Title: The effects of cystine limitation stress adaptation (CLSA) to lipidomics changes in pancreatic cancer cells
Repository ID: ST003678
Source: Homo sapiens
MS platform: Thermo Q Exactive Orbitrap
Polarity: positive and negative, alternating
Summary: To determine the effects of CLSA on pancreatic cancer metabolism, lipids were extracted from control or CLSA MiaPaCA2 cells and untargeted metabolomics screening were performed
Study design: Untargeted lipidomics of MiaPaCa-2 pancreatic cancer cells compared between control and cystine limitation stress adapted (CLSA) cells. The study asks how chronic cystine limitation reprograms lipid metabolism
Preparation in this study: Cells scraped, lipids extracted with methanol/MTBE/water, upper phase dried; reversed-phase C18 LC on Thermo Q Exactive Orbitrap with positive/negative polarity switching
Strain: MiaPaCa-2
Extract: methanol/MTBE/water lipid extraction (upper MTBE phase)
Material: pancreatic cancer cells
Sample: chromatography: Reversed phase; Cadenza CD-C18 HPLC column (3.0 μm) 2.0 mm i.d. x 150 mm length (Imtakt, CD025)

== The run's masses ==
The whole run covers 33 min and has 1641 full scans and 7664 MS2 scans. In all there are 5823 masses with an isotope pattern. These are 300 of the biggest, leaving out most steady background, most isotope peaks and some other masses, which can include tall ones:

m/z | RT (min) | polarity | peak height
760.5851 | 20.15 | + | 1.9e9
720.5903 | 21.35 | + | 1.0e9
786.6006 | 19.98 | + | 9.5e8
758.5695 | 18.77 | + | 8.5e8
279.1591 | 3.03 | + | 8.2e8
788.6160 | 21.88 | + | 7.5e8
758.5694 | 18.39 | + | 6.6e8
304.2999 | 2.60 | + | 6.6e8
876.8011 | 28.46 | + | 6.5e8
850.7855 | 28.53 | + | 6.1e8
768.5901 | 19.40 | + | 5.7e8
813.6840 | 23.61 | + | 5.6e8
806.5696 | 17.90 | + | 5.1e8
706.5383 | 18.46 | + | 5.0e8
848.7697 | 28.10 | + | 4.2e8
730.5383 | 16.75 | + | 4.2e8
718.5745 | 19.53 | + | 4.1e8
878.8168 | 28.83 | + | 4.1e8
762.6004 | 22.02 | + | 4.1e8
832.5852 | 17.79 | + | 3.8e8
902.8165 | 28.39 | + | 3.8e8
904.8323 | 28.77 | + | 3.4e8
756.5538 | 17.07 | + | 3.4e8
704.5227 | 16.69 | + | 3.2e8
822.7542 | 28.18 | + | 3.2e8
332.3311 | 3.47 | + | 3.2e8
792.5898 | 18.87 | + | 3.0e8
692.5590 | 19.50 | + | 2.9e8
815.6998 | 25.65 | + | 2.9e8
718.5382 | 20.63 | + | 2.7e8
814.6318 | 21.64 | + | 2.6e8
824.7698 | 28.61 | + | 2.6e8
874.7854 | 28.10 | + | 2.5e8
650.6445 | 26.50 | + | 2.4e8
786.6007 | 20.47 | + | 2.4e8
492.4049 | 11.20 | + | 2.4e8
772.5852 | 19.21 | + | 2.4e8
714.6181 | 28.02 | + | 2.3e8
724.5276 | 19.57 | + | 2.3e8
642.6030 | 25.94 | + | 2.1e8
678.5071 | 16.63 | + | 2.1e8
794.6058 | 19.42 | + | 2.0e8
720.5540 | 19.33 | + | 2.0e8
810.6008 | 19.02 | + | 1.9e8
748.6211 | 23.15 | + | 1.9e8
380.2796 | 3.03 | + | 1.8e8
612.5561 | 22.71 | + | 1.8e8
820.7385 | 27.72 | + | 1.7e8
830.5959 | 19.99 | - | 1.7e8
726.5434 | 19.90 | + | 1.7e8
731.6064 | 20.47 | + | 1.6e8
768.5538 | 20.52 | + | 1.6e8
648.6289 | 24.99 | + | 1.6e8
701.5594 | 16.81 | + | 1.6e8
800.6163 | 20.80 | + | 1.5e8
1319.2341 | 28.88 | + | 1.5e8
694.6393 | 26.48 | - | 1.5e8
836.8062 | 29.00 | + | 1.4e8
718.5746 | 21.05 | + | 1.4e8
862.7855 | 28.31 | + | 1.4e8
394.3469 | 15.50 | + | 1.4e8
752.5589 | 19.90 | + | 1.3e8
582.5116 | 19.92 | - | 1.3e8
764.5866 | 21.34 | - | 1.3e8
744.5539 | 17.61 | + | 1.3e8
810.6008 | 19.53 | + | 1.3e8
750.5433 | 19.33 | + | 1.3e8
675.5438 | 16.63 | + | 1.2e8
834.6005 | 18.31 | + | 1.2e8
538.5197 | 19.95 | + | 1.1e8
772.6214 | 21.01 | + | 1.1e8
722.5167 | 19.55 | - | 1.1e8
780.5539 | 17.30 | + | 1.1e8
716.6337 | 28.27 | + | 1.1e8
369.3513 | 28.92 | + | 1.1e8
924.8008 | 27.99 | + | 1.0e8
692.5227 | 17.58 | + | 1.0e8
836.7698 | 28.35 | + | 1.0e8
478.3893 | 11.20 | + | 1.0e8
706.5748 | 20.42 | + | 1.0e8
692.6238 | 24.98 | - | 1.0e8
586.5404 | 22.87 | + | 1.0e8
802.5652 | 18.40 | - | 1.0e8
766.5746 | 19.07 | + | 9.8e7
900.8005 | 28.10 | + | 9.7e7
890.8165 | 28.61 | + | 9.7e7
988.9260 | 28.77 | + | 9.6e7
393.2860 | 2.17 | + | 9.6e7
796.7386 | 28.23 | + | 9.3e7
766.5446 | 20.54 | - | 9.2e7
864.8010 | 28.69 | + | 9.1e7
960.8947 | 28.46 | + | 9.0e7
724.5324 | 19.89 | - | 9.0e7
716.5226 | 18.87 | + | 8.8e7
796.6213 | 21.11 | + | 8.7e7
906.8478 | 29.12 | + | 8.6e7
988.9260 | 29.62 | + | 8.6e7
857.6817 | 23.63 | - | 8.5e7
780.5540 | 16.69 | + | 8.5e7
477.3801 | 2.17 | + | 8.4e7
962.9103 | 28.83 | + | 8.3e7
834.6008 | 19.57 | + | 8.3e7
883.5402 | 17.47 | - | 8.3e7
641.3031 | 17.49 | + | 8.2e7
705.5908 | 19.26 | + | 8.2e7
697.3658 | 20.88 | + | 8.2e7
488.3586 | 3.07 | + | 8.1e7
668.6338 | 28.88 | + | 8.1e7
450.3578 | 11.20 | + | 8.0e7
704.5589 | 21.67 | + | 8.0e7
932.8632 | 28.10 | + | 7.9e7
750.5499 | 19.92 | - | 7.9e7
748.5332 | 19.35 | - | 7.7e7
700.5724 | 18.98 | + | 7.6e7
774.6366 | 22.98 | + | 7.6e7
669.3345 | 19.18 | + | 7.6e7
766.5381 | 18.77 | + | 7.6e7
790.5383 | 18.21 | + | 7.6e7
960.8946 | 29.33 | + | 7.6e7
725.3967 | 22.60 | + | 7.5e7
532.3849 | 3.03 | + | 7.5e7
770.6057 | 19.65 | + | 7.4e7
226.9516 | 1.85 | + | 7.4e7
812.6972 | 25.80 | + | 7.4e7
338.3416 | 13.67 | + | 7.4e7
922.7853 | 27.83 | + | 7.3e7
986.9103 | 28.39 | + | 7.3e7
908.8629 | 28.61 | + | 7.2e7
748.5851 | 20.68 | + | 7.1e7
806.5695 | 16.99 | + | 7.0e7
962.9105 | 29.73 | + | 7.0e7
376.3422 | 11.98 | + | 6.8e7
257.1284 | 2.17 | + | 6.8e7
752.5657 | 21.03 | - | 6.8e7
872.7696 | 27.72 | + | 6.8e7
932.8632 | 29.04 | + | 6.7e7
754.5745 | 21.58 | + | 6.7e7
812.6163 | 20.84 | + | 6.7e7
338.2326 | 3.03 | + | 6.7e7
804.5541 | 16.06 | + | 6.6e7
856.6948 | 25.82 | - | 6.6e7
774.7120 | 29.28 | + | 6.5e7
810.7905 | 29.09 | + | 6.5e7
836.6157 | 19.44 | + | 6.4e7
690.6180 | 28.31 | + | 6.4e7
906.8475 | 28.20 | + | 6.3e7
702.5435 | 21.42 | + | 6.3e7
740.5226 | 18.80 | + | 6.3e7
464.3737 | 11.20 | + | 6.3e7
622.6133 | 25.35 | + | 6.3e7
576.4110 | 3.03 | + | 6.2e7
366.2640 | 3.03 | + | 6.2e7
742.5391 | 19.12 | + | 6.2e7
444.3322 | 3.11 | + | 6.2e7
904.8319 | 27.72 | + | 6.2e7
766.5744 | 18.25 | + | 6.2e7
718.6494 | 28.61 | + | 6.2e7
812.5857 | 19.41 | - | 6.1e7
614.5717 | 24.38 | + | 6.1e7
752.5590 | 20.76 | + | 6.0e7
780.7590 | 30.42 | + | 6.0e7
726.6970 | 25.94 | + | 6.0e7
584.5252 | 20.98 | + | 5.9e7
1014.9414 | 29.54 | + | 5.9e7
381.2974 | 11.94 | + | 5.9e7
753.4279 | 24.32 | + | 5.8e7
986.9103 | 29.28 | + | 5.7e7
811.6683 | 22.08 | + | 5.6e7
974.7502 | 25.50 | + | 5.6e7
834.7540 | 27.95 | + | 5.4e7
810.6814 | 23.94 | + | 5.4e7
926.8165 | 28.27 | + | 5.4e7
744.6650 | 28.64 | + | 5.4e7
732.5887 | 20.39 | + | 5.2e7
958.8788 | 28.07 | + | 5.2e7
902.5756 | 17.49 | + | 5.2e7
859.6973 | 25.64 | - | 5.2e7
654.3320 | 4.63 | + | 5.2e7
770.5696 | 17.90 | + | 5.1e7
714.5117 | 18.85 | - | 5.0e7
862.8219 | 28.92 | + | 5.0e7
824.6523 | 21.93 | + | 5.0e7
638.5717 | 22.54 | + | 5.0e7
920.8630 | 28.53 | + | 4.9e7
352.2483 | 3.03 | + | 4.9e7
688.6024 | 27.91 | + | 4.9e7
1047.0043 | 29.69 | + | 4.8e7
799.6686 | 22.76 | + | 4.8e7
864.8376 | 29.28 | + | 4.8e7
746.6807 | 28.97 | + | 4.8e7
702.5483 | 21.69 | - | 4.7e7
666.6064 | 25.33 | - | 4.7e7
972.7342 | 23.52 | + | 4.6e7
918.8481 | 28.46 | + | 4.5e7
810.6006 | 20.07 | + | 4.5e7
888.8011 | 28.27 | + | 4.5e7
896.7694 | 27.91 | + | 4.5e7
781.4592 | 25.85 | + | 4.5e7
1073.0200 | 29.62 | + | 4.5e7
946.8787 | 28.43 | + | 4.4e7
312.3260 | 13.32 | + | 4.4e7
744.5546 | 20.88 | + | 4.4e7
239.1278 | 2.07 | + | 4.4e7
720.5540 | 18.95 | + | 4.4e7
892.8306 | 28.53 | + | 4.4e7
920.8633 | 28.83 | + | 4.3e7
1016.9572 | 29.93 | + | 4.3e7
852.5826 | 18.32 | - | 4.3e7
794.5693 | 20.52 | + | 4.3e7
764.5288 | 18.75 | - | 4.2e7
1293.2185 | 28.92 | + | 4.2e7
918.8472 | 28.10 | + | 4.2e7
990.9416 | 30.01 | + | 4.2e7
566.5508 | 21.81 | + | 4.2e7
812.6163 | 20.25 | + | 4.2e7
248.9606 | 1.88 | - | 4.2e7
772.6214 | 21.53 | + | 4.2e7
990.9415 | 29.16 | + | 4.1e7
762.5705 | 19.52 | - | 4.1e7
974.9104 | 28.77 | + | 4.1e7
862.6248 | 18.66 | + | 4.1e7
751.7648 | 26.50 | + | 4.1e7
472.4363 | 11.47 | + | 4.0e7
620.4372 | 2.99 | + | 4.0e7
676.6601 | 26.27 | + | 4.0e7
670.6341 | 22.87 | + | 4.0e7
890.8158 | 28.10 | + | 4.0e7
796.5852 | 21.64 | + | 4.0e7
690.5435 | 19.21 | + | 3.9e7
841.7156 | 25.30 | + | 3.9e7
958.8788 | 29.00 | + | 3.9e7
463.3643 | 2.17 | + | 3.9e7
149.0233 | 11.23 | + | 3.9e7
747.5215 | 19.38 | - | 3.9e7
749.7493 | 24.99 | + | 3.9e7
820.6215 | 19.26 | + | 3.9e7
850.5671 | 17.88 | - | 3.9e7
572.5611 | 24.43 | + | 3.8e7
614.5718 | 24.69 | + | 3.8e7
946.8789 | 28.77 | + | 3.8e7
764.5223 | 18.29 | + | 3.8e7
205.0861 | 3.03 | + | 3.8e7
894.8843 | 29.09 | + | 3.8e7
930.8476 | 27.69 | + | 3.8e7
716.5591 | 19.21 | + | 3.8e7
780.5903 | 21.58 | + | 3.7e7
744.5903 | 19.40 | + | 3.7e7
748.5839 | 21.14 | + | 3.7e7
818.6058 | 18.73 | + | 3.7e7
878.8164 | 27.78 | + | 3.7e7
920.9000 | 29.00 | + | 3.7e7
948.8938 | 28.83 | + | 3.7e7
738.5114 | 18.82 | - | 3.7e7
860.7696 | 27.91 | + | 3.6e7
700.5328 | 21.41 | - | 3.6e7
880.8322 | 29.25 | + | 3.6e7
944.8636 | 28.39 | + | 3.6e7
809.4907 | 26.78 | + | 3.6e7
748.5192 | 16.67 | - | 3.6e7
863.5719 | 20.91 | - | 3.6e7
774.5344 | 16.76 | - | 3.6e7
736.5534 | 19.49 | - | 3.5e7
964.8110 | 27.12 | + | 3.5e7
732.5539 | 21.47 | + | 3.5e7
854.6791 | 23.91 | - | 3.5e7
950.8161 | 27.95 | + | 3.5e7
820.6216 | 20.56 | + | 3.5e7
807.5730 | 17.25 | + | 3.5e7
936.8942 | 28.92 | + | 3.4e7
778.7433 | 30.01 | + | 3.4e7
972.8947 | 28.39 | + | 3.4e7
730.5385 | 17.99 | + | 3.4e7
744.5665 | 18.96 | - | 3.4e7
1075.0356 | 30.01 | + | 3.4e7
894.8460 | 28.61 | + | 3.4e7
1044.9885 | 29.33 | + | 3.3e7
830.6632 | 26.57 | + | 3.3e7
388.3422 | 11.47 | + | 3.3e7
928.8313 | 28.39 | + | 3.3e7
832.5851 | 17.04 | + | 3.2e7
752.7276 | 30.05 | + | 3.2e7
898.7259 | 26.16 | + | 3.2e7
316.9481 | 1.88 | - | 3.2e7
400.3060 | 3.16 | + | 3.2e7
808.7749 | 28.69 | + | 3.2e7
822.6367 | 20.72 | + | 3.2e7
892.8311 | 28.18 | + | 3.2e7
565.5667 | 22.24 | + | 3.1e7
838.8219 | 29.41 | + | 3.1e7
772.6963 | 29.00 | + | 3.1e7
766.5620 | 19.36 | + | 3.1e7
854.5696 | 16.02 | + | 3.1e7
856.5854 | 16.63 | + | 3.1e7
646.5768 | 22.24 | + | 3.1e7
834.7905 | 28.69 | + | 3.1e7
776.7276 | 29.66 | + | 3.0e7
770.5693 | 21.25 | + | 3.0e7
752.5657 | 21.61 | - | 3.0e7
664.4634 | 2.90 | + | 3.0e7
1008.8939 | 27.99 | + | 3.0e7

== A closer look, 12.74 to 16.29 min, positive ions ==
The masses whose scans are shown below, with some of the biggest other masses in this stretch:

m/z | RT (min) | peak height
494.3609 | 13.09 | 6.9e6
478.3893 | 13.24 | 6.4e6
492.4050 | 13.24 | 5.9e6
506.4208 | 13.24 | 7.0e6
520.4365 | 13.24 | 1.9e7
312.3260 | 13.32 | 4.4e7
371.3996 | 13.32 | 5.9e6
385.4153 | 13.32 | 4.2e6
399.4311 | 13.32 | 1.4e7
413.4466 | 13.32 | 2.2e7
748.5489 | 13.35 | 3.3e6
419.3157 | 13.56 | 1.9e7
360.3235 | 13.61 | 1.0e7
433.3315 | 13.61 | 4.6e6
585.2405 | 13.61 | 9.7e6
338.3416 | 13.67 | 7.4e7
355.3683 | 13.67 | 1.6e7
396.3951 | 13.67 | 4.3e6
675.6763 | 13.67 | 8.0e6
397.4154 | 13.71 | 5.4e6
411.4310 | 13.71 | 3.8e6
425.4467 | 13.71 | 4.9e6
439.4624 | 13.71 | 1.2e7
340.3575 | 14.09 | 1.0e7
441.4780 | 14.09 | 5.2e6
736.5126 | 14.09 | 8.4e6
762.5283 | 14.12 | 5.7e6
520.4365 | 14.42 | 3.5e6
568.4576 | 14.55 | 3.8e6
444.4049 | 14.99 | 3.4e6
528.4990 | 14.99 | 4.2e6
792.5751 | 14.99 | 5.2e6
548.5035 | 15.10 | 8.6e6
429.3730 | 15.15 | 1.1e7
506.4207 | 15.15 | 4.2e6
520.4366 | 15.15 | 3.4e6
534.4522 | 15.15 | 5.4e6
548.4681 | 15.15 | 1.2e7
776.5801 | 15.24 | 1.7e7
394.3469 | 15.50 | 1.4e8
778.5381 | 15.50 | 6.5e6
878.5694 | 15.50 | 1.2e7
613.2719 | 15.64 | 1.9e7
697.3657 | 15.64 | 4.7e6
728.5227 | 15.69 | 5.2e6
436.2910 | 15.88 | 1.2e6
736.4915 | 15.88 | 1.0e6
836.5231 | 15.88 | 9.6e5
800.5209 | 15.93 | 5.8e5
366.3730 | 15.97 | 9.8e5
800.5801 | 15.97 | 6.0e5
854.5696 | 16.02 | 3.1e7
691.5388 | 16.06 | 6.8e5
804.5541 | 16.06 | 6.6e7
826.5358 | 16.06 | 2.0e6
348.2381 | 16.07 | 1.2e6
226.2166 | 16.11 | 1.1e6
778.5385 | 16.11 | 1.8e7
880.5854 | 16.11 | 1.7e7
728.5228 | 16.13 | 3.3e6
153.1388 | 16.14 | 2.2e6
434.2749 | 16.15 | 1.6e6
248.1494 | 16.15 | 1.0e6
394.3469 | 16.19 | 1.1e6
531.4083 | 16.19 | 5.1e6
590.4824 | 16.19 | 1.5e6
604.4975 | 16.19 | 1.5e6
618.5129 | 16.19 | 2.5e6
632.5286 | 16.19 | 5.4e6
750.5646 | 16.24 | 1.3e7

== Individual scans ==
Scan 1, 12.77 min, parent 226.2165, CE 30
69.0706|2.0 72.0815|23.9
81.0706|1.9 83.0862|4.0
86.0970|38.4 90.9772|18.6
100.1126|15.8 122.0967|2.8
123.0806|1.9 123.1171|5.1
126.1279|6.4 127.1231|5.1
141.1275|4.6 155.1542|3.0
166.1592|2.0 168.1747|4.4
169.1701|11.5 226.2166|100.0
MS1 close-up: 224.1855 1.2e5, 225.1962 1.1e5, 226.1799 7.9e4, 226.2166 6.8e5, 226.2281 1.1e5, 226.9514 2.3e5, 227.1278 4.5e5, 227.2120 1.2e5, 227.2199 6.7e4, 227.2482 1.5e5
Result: Ion C14H28NO+, likely [M+H]+ of C14H27NO; structure open.
Peak assignments:
226.2166 = C14H28NO+ (precursor)
168.1747 = C11H22N+ (loss of C3H6O)
166.1592 = C11H20N+ (loss of C3H8O)
141.1275 = C9H17O+ (loss of C5H11N)
126.1279 = C8H16N+ (loss of C6H12O)
123.1171 = C9H15+ (loss of C5H13NO)
123.0806 = C8H11O+
122.0967 = C8H12N+
100.1126 = C6H14N+ (loss of C8H14O)
86.0970 = C5H12N+ (loss of C9H16O)
83.0862 = C6H11+ (loss of C8H17NO)
81.0706 = C6H9+ (loss of C8H19NO)
72.0815 = C4H10N+ (loss of C10H18O)
69.0706 = C5H9+ (loss of C9H19NO)

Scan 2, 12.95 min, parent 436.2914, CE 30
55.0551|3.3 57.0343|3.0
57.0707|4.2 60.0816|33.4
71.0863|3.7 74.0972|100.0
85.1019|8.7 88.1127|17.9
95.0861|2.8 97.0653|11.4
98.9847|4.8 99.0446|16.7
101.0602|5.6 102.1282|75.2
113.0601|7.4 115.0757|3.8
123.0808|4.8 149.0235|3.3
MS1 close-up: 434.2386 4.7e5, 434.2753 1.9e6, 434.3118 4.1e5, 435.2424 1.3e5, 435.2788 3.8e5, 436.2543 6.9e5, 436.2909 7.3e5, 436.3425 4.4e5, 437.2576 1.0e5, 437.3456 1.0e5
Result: Fragments with one fitting formula: 113.0601 C6H9O2+, 102.1282 C6H16N+, 101.0602 C5H9O2+, 99.0446 C5H7O2+, 97.0653 C6H9O+, 88.1127 C5H14N+, 85.1019 C6H13+, 74.0972 C4H12N+. No formula scored well. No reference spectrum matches. The spectrum may be mixed.

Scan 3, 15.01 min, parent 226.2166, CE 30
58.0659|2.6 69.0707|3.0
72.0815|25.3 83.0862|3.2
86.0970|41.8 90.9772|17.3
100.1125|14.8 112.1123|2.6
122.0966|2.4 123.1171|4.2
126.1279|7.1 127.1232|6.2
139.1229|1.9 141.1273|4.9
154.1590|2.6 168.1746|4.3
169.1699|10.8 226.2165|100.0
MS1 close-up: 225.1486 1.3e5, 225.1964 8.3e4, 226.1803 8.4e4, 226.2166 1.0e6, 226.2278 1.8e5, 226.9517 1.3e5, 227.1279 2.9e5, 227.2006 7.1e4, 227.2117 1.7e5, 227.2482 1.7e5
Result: Ion C14H28NO+, likely [M+H]+ of C14H27NO; structure open.
Peak assignments:
226.2165 = C14H28NO+ (precursor)
168.1746 = C11H22N+ (loss of C3H6O)
154.1590 = C10H20N+ (loss of C4H8O)
141.1273 = C9H17O+ (loss of C5H11N)
126.1279 = C8H16N+ (loss of C6H12O)
123.1171 = C9H15+ (loss of C5H13NO)
122.0966 = C8H12N+
112.1123 = C7H14N+ (loss of C7H14O)
100.1125 = C6H14N+ (loss of C8H14O)
86.0970 = C5H12N+ (loss of C9H16O)
83.0862 = C6H11+ (loss of C8H17NO)
72.0815 = C4H10N+ (loss of C10H18O)
69.0707 = C5H9+ (loss of C9H19NO)
58.0659 = C3H8N+ (loss of C11H20O)

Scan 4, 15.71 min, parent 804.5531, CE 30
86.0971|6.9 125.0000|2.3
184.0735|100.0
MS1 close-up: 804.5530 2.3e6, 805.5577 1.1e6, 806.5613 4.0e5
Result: Ion C46H79NO8P+, likely [M+H]+ of C46H78NO8P; structure open.
Peak assignments:
184.0735 = C5H15NO4P+
86.0971 = C5H12N+

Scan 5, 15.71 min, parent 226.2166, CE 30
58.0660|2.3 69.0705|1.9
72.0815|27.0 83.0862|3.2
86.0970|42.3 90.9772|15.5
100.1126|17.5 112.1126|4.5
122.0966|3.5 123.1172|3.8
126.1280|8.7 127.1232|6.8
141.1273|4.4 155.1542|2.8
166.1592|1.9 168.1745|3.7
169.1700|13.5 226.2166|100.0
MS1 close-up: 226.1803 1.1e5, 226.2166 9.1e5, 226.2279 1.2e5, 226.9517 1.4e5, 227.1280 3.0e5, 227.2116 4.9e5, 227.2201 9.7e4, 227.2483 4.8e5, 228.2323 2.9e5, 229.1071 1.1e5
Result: Composition C14H28NO+; not identified further.
Peak assignments:
226.2166 = C14H28NO+ (precursor)
168.1745 = C11H22N+ (loss of C3H6O)
166.1592 = C11H20N+ (loss of C3H8O)
141.1273 = C9H17O+ (loss of C5H11N)
126.1280 = C8H16N+ (loss of C6H12O)
123.1172 = C9H15+ (loss of C5H13NO)
122.0966 = C8H12N+
112.1126 = C7H14N+ (loss of C7H14O)
100.1126 = C6H14N+ (loss of C8H14O)
86.0970 = C5H12N+ (loss of C9H16O)
83.0862 = C6H11+ (loss of C8H17NO)
72.0815 = C4H10N+ (loss of C10H18O)
69.0705 = C5H9+ (loss of C9H19NO)
58.0660 = C3H8N+ (loss of C11H20O)

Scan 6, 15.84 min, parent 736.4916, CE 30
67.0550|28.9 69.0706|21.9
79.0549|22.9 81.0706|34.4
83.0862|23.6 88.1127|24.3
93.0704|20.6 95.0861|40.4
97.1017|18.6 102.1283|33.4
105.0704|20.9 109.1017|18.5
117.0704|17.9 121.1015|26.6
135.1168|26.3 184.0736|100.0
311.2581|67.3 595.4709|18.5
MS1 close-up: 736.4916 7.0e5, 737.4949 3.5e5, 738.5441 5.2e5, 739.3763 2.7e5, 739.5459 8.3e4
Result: Composition C41H71NO8P+; not identified further.
Peak assignments:
311.2581 = C19H35O3+
184.0736 = C5H15NO4P+
135.1168 = C10H15+
121.1015 = C9H13+
117.0704 = C9H9+
109.1017 = C8H13+
105.0704 = C8H9+
102.1283 = C6H16N+
97.1017 = C7H13+
95.0861 = C7H11+
93.0704 = C7H9+
88.1127 = C5H14N+
83.0862 = C6H11+
81.0706 = C6H9+
79.0549 = C6H7+
69.0706 = C5H9+
67.0550 = C5H7+

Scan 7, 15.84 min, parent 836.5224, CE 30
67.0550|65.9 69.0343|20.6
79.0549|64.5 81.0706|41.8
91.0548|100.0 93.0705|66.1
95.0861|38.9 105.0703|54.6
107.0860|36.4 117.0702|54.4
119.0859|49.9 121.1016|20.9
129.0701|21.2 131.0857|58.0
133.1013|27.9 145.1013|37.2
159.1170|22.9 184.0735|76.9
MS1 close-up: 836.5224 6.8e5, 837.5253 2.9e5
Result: Composition C49H75NO8P+; not identified further.
Peak assignments:
184.0735 = C5H15NO4P+
159.1170 = C12H15+
145.1013 = C11H13+
133.1013 = C10H13+
131.0857 = C10H11+
129.0701 = C10H9+
121.1016 = C9H13+
119.0859 = C9H11+
117.0702 = C9H9+
107.0860 = C8H11+
105.0703 = C8H9+
95.0861 = C7H11+
93.0705 = C7H9+
91.0548 = C7H7+
81.0706 = C6H9+
79.0549 = C6H7+
69.0343 = C4H5O+
67.0550 = C5H7+

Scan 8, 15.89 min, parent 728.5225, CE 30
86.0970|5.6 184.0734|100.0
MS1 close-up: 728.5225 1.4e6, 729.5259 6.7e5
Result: Level 3: PC 32:3 | C40H74NO8P | [M+H]+.
Peak assignments:
184.0734 = C5H15NO4P+
86.0970 = C5H12N+

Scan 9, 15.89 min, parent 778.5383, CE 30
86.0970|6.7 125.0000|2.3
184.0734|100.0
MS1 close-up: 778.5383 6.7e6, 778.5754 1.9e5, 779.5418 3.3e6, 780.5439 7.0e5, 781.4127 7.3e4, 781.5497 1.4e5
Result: Ion C44H77NO8P+, likely [M+H]+ of C44H76NO8P; structure open.
Peak assignments:
184.0734 = C5H15NO4P+
86.0970 = C5H12N+

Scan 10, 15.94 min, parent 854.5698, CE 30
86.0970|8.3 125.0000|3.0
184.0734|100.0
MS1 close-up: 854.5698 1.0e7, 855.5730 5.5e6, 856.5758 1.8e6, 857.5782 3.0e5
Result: PC 42:10, C50H80NO8P, [M+H]+; phosphatidylcholine by its class-specific fragments.
Peak assignments:
184.0734 = C5H15NO4P+
86.0970 = C5H12N+

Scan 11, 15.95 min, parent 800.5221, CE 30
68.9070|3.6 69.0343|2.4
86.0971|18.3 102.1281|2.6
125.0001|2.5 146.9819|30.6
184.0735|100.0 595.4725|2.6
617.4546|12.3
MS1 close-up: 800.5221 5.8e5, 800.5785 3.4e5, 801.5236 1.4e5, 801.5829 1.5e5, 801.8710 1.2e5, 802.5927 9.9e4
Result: Composition C44H76NNaO8P+; not identified further.
Peak assignments:
146.9819 = C2H5NaO4P+
86.0971 = C5H12N+

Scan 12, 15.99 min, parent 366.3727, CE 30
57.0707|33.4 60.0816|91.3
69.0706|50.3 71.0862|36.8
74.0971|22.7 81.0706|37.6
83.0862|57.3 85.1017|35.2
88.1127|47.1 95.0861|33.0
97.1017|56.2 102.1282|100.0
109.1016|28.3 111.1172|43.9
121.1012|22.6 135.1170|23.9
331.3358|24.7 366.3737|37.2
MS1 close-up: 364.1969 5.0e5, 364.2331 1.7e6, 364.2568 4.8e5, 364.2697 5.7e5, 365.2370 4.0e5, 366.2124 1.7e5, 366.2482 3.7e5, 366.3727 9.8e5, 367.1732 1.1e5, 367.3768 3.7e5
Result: Ion formula probably C24H48NO+.
Peak assignments:
366.3737 = C24H48NO+ (precursor)
331.3358 = C24H43+ (loss of H2O + NH3)
135.1170 = C10H15+
121.1012 = C9H13+
111.1172 = C8H15+
109.1016 = C8H13+
97.1017 = C7H13+
95.0861 = C7H11+
85.1017 = C6H13+
83.0862 = C6H11+
81.0706 = C6H9+
71.0862 = C5H11+
69.0706 = C5H9+
57.0707 = C4H9+

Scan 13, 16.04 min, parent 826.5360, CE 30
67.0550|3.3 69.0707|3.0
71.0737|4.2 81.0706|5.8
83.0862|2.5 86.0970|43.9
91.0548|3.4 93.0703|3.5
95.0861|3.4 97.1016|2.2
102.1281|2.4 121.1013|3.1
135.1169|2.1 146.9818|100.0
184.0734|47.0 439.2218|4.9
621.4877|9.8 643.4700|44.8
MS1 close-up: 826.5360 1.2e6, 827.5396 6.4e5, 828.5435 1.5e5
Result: This mass peaks at the same time as that of scan 4, and the two masses fit one molecule, C46H78NO8P, as [M+H]+ there and [M+Na]+ here. The ion is then C46H78NNaO8P+.
Peak assignments:
439.2218 = C21H37NaO6P+
146.9818 = C2H5NaO4P+
86.0970 = C5H12N+
81.0706 = C6H9+

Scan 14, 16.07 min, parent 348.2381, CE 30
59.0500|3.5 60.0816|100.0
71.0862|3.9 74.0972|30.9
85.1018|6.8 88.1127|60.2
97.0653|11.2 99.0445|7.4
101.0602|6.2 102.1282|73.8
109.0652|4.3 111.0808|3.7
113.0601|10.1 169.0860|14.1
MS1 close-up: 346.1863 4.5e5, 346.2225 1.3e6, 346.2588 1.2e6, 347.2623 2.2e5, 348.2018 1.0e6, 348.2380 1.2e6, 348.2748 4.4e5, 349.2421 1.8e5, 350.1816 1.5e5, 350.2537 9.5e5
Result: Ion formula probably C17H34NO6+. The spectrum may be mixed.
Peak assignments:
169.0860 = C9H13O3+
113.0601 = C6H9O2+
109.0652 = C7H9O+
101.0602 = C5H9O2+
99.0445 = C5H7O2+
97.0653 = C6H9O+
85.1018 = C6H13+

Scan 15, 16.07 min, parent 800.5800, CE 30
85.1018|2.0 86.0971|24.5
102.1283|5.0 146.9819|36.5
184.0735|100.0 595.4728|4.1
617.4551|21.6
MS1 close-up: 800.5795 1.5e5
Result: Ion C44H83NO9P+, likely [M+H]+ of C44H82NO9P; structure open.
Peak assignments:
617.4551 = C34H66O7P+ (loss of C10H17NO2)
184.0735 = C5H15NO4P+
102.1283 = C6H16N+
86.0971 = C5H12N+

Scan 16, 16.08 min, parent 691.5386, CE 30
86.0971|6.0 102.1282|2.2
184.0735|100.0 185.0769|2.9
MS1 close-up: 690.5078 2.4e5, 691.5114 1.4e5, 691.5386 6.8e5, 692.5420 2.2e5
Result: Ion C37H76N2O7P+, likely [M+H]+ of C37H75N2O7P; structure open.
Peak assignments:
184.0735 = C5H15NO4P+
86.0971 = C5H12N+

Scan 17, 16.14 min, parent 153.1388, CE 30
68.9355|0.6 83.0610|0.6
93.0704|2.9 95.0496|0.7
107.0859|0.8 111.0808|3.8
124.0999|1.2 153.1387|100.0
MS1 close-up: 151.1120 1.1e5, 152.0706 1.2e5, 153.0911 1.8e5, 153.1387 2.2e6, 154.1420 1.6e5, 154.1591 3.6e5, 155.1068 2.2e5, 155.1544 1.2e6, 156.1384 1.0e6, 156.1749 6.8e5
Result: Ion formula probably C9H17N2+.
Peak assignments:
153.1387 = C9H17N2+ (precursor)
107.0859 = C8H11+ (loss of CH6N2)
93.0704 = C7H9+ (loss of C2H8N2)
83.0610 = C4H7N2+ (loss of C5H10)

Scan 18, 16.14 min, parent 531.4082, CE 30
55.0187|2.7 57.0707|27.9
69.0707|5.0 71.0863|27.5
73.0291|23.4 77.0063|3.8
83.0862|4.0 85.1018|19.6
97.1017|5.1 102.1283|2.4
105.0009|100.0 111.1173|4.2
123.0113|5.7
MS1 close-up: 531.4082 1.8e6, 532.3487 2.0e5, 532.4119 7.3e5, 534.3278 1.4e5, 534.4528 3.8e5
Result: [M+H]+ of C30H58O5S; probably CCCCCCCCCCCCOC(=O)CCSCCC(=O)OCCCCCCC(O)CCCCC or a near isomer. Class: Carboxylic acids and derivatives.
Peak assignments:
123.0113 = C3H7O3S+
111.1173 = C8H15+
105.0009 = C3H5O2S+
97.1017 = C7H13+
85.1018 = C6H13+
73.0291 = C3H5O2+
71.0863 = C5H11+
69.0707 = C5H9+
57.0707 = C4H9+

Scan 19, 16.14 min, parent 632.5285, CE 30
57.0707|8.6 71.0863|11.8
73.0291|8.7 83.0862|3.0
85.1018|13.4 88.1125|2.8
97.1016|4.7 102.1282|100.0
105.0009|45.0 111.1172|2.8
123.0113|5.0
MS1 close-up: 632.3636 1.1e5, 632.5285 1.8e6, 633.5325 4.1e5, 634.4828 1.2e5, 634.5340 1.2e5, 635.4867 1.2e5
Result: Fragments with one fitting formula: 102.1282 C6H16N+, 85.1018 C6H13+, 73.0291 C3H5O2+, 71.0863 C5H11+. Tentative formulas, best first: C36H74NO5S+, score 0.14. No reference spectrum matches.

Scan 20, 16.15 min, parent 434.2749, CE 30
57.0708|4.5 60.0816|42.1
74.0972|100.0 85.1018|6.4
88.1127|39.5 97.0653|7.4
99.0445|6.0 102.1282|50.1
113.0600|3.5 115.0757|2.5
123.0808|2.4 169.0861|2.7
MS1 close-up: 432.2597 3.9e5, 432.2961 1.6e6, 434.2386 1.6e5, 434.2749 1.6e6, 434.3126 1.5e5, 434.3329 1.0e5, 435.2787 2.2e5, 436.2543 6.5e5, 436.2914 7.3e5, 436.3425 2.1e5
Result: Tentative formulas, best first: C21H40NO8+, score 0.89. Assuming C21H40NO8+: assigned product ions: 99.0445 C5H7O2+, 97.0653 C6H9O+, 85.1018 C6H13+, 57.0708 C4H9+. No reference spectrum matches.

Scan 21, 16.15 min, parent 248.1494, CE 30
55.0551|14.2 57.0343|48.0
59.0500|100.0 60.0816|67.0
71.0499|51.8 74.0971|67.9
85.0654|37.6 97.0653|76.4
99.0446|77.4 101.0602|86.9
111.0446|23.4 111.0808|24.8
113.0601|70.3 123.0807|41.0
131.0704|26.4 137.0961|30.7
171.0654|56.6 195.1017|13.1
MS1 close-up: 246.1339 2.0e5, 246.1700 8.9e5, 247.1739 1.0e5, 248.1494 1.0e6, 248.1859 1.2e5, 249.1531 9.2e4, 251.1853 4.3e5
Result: Ion formula probably C11H22NO5+.
Peak assignments:
195.1017 = C11H15O3+ (loss of 2 H2O + NH3)
171.0654 = C8H11O4+
137.0961 = C9H13O+
131.0704 = C6H11O3+ (loss of C5H11NO2)
123.0807 = C8H11O+
113.0601 = C6H9O2+ (loss of C5H13NO3)
111.0808 = C7H11O+ (loss of C4H11NO4)
111.0446 = C6H7O2+
101.0602 = C5H9O2+ (loss of C6H13NO3)
99.0446 = C5H7O2+ (loss of C6H15NO3)
97.0653 = C6H9O+ (loss of C5H13NO4)
85.0654 = C5H9O+ (loss of C6H13NO4)
71.0499 = C4H7O+ (loss of C7H15NO4)
59.0500 = C3H7O+ (loss of C8H15NO4)
57.0343 = C3H5O+ (loss of C8H17NO4)
55.0551 = C4H7+ (loss of C7H15NO5)

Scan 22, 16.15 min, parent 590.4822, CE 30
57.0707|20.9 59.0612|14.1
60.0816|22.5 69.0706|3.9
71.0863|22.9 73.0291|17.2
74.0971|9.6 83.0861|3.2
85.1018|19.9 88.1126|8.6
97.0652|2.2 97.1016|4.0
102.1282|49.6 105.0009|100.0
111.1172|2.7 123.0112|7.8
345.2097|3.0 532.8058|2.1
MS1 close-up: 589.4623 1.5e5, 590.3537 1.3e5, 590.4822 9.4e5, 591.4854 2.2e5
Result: Fragments with one fitting formula: 102.1282 C6H16N+, 88.1126 C5H14N+, 85.1018 C6H13+, 74.0971 C4H12N+, 73.0291 C3H5O2+, 71.0863 C5H11+, 60.0816 C3H10N+. Tentative formulas, best first: C33H68NO5S+, score 0.11. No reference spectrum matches.

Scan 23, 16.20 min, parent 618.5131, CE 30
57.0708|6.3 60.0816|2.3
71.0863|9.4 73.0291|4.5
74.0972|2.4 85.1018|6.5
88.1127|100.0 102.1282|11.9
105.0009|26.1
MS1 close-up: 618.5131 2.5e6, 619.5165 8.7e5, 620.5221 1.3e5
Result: Fragments with one fitting formula: 102.1282 C6H16N+, 88.1127 C5H14N+, 85.1018 C6H13+, 71.0863 C5H11+. Tentative formulas, best first: C35H72NO5S+, score 0.13. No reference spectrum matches.

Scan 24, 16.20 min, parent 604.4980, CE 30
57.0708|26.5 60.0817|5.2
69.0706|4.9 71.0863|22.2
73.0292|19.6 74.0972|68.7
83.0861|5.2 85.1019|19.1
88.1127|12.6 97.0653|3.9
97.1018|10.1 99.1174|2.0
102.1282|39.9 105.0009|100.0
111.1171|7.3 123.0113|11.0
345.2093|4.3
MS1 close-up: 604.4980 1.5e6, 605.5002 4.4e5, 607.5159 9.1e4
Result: Ion formula probably C34H70NO5S+.
Peak assignments:
123.0113 = C3H7O3S+
111.1171 = C8H15+
105.0009 = C3H5O2S+
97.1018 = C7H13+
85.1019 = C6H13+
83.0861 = C6H11+
73.0292 = C3H5O2+
71.0863 = C5H11+
69.0706 = C5H9+
57.0708 = C4H9+

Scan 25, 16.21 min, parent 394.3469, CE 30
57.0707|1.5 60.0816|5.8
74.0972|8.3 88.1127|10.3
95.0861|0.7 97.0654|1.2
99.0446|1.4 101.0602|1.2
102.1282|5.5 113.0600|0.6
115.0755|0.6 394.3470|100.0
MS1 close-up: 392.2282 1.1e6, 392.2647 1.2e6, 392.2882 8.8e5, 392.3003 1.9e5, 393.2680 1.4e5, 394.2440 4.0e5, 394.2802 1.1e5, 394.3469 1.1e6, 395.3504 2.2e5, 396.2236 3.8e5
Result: Fragments with one fitting formula: 115.0755 C6H11O2+, 113.0600 C6H9O2+, 102.1282 C6H16N+, 101.0602 C5H9O2+, 99.0446 C5H7O2+, 97.0654 C6H9O+, 95.0861 C7H11+, 88.1127 C5H14N+, 74.0972 C4H12N+, 57.0707 C4H9+. No formula scored well. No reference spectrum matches.

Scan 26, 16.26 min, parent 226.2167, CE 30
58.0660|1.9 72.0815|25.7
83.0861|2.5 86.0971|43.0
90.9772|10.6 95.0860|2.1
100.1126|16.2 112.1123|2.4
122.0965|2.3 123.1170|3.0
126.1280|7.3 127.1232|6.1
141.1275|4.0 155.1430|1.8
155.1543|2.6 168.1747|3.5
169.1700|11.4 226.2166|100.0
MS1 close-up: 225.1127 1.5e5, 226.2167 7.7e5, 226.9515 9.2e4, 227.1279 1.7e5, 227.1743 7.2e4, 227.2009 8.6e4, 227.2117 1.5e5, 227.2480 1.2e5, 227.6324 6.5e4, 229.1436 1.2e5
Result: Ion C14H28NO+, likely [M+H]+ of C14H27NO; structure open.
Peak assignments:
226.2166 = C14H28NO+ (precursor)
168.1747 = C11H22N+ (loss of C3H6O)
155.1430 = C10H19O+ (loss of C4H9N)
141.1275 = C9H17O+ (loss of C5H11N)
126.1280 = C8H16N+ (loss of C6H12O)
123.1170 = C9H15+ (loss of C5H13NO)
122.0965 = C8H12N+
112.1123 = C7H14N+ (loss of C7H14O)
100.1126 = C6H14N+ (loss of C8H14O)
95.0860 = C7H11+ (loss of C7H17NO)
86.0971 = C5H12N+ (loss of C9H16O)
83.0861 = C6H11+ (loss of C8H17NO)
72.0815 = C4H10N+ (loss of C10H18O)
58.0660 = C3H8N+ (loss of C11H20O)

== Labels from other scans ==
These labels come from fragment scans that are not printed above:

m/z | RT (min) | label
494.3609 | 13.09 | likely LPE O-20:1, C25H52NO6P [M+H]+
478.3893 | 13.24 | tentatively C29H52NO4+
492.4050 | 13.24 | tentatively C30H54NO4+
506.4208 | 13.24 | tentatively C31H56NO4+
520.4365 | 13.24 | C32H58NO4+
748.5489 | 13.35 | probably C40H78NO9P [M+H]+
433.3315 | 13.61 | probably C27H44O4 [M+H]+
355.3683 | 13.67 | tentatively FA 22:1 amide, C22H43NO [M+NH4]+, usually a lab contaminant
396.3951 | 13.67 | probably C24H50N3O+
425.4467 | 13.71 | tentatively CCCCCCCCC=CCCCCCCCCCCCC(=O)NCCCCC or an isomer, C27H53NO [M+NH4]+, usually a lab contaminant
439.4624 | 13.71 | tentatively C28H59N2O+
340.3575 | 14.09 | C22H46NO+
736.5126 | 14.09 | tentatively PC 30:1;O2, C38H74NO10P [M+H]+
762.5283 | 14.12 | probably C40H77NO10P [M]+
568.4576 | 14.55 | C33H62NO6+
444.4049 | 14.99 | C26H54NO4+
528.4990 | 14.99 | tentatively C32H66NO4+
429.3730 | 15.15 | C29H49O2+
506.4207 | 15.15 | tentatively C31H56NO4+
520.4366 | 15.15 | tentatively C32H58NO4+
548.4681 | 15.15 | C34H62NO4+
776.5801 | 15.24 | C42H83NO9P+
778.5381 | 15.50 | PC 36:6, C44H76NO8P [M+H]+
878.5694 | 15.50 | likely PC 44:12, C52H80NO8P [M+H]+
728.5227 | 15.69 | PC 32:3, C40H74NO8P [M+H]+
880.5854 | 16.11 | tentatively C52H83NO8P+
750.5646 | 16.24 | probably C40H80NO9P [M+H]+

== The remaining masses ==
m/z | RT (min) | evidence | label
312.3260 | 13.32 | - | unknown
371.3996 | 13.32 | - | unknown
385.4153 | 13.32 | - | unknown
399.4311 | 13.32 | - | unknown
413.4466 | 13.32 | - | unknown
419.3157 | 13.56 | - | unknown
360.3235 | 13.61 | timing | probably [M+Na]+ of the molecule that gives 355.3683 (tentatively FA 22:1 amide), usually a lab contaminant
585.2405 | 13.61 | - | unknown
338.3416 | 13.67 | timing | probably [M+H]+ of the molecule that gives 355.3683 (tentatively FA 22:1 amide), usually a lab contaminant
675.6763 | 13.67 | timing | probably [2M+H]+ of the molecule that gives 355.3683 (tentatively FA 22:1 amide), usually a lab contaminant
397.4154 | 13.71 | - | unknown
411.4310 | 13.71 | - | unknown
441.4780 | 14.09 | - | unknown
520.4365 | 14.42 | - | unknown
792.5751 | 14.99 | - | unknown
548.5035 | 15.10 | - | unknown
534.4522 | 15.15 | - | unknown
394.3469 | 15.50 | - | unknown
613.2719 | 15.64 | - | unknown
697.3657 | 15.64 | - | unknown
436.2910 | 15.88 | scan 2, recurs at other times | unknown (perhaps background, or a peak's tail)
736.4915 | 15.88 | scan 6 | C41H71NO8P+
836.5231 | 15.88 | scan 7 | C49H75NO8P+
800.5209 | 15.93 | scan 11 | C44H76NNaO8P+
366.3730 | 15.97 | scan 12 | tentatively C24H48NO+
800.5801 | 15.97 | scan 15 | probably C44H82NO9P [M+H]+
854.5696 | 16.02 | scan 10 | PC 42:10, C50H80NO8P [M+H]+
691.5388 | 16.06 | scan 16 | probably C37H75N2O7P [M+H]+
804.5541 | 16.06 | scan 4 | probably C46H78NO8P [M+H]+
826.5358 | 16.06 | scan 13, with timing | probably [M+Na]+ of the molecule that gives 804.5541 (C46H78NO8P)
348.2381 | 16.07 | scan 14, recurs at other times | tentatively C17H34NO6+ (the spectrum may be mixed) (perhaps background, or a peak's tail)
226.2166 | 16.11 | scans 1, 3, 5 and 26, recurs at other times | probably C14H27NO [M+H]+ (perhaps background, or a peak's tail)
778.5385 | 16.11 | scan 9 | probably C44H76NO8P [M+H]+
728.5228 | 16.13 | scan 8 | PC 32:3, C40H74NO8P [M+H]+
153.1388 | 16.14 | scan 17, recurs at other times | tentatively C9H17N2+ (perhaps background, or a peak's tail)
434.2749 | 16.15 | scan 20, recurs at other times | unknown (perhaps background, or a peak's tail)
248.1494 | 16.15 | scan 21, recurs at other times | tentatively C11H22NO5+ (perhaps background, or a peak's tail)
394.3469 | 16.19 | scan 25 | unknown
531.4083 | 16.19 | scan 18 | likely CCCCCCCCCCCCOC(=O)CCSCCC(=O)OCCCCCCC(O)CCCCC or an isomer, C30H58O5S [M+H]+, usually a lab contaminant
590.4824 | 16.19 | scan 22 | unknown
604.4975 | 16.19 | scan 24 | tentatively C34H70NO5S+
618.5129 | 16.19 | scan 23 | unknown
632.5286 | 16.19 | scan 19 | unknown

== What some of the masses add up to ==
- At 13.67 min, 4 masses probably come from one molecule, tentatively FA 22:1 amide (C22H43NO), usually a lab contaminant: 355.3683 [M+NH4]+, 338.3416 [M+H]+, 360.3235 [M+Na]+ and 675.6763 [2M+H]+.
- At 16.06 min, 2 masses probably come from one molecule, C46H78NO8P: 804.5541 [M+H]+ and 826.5358 [M+Na]+.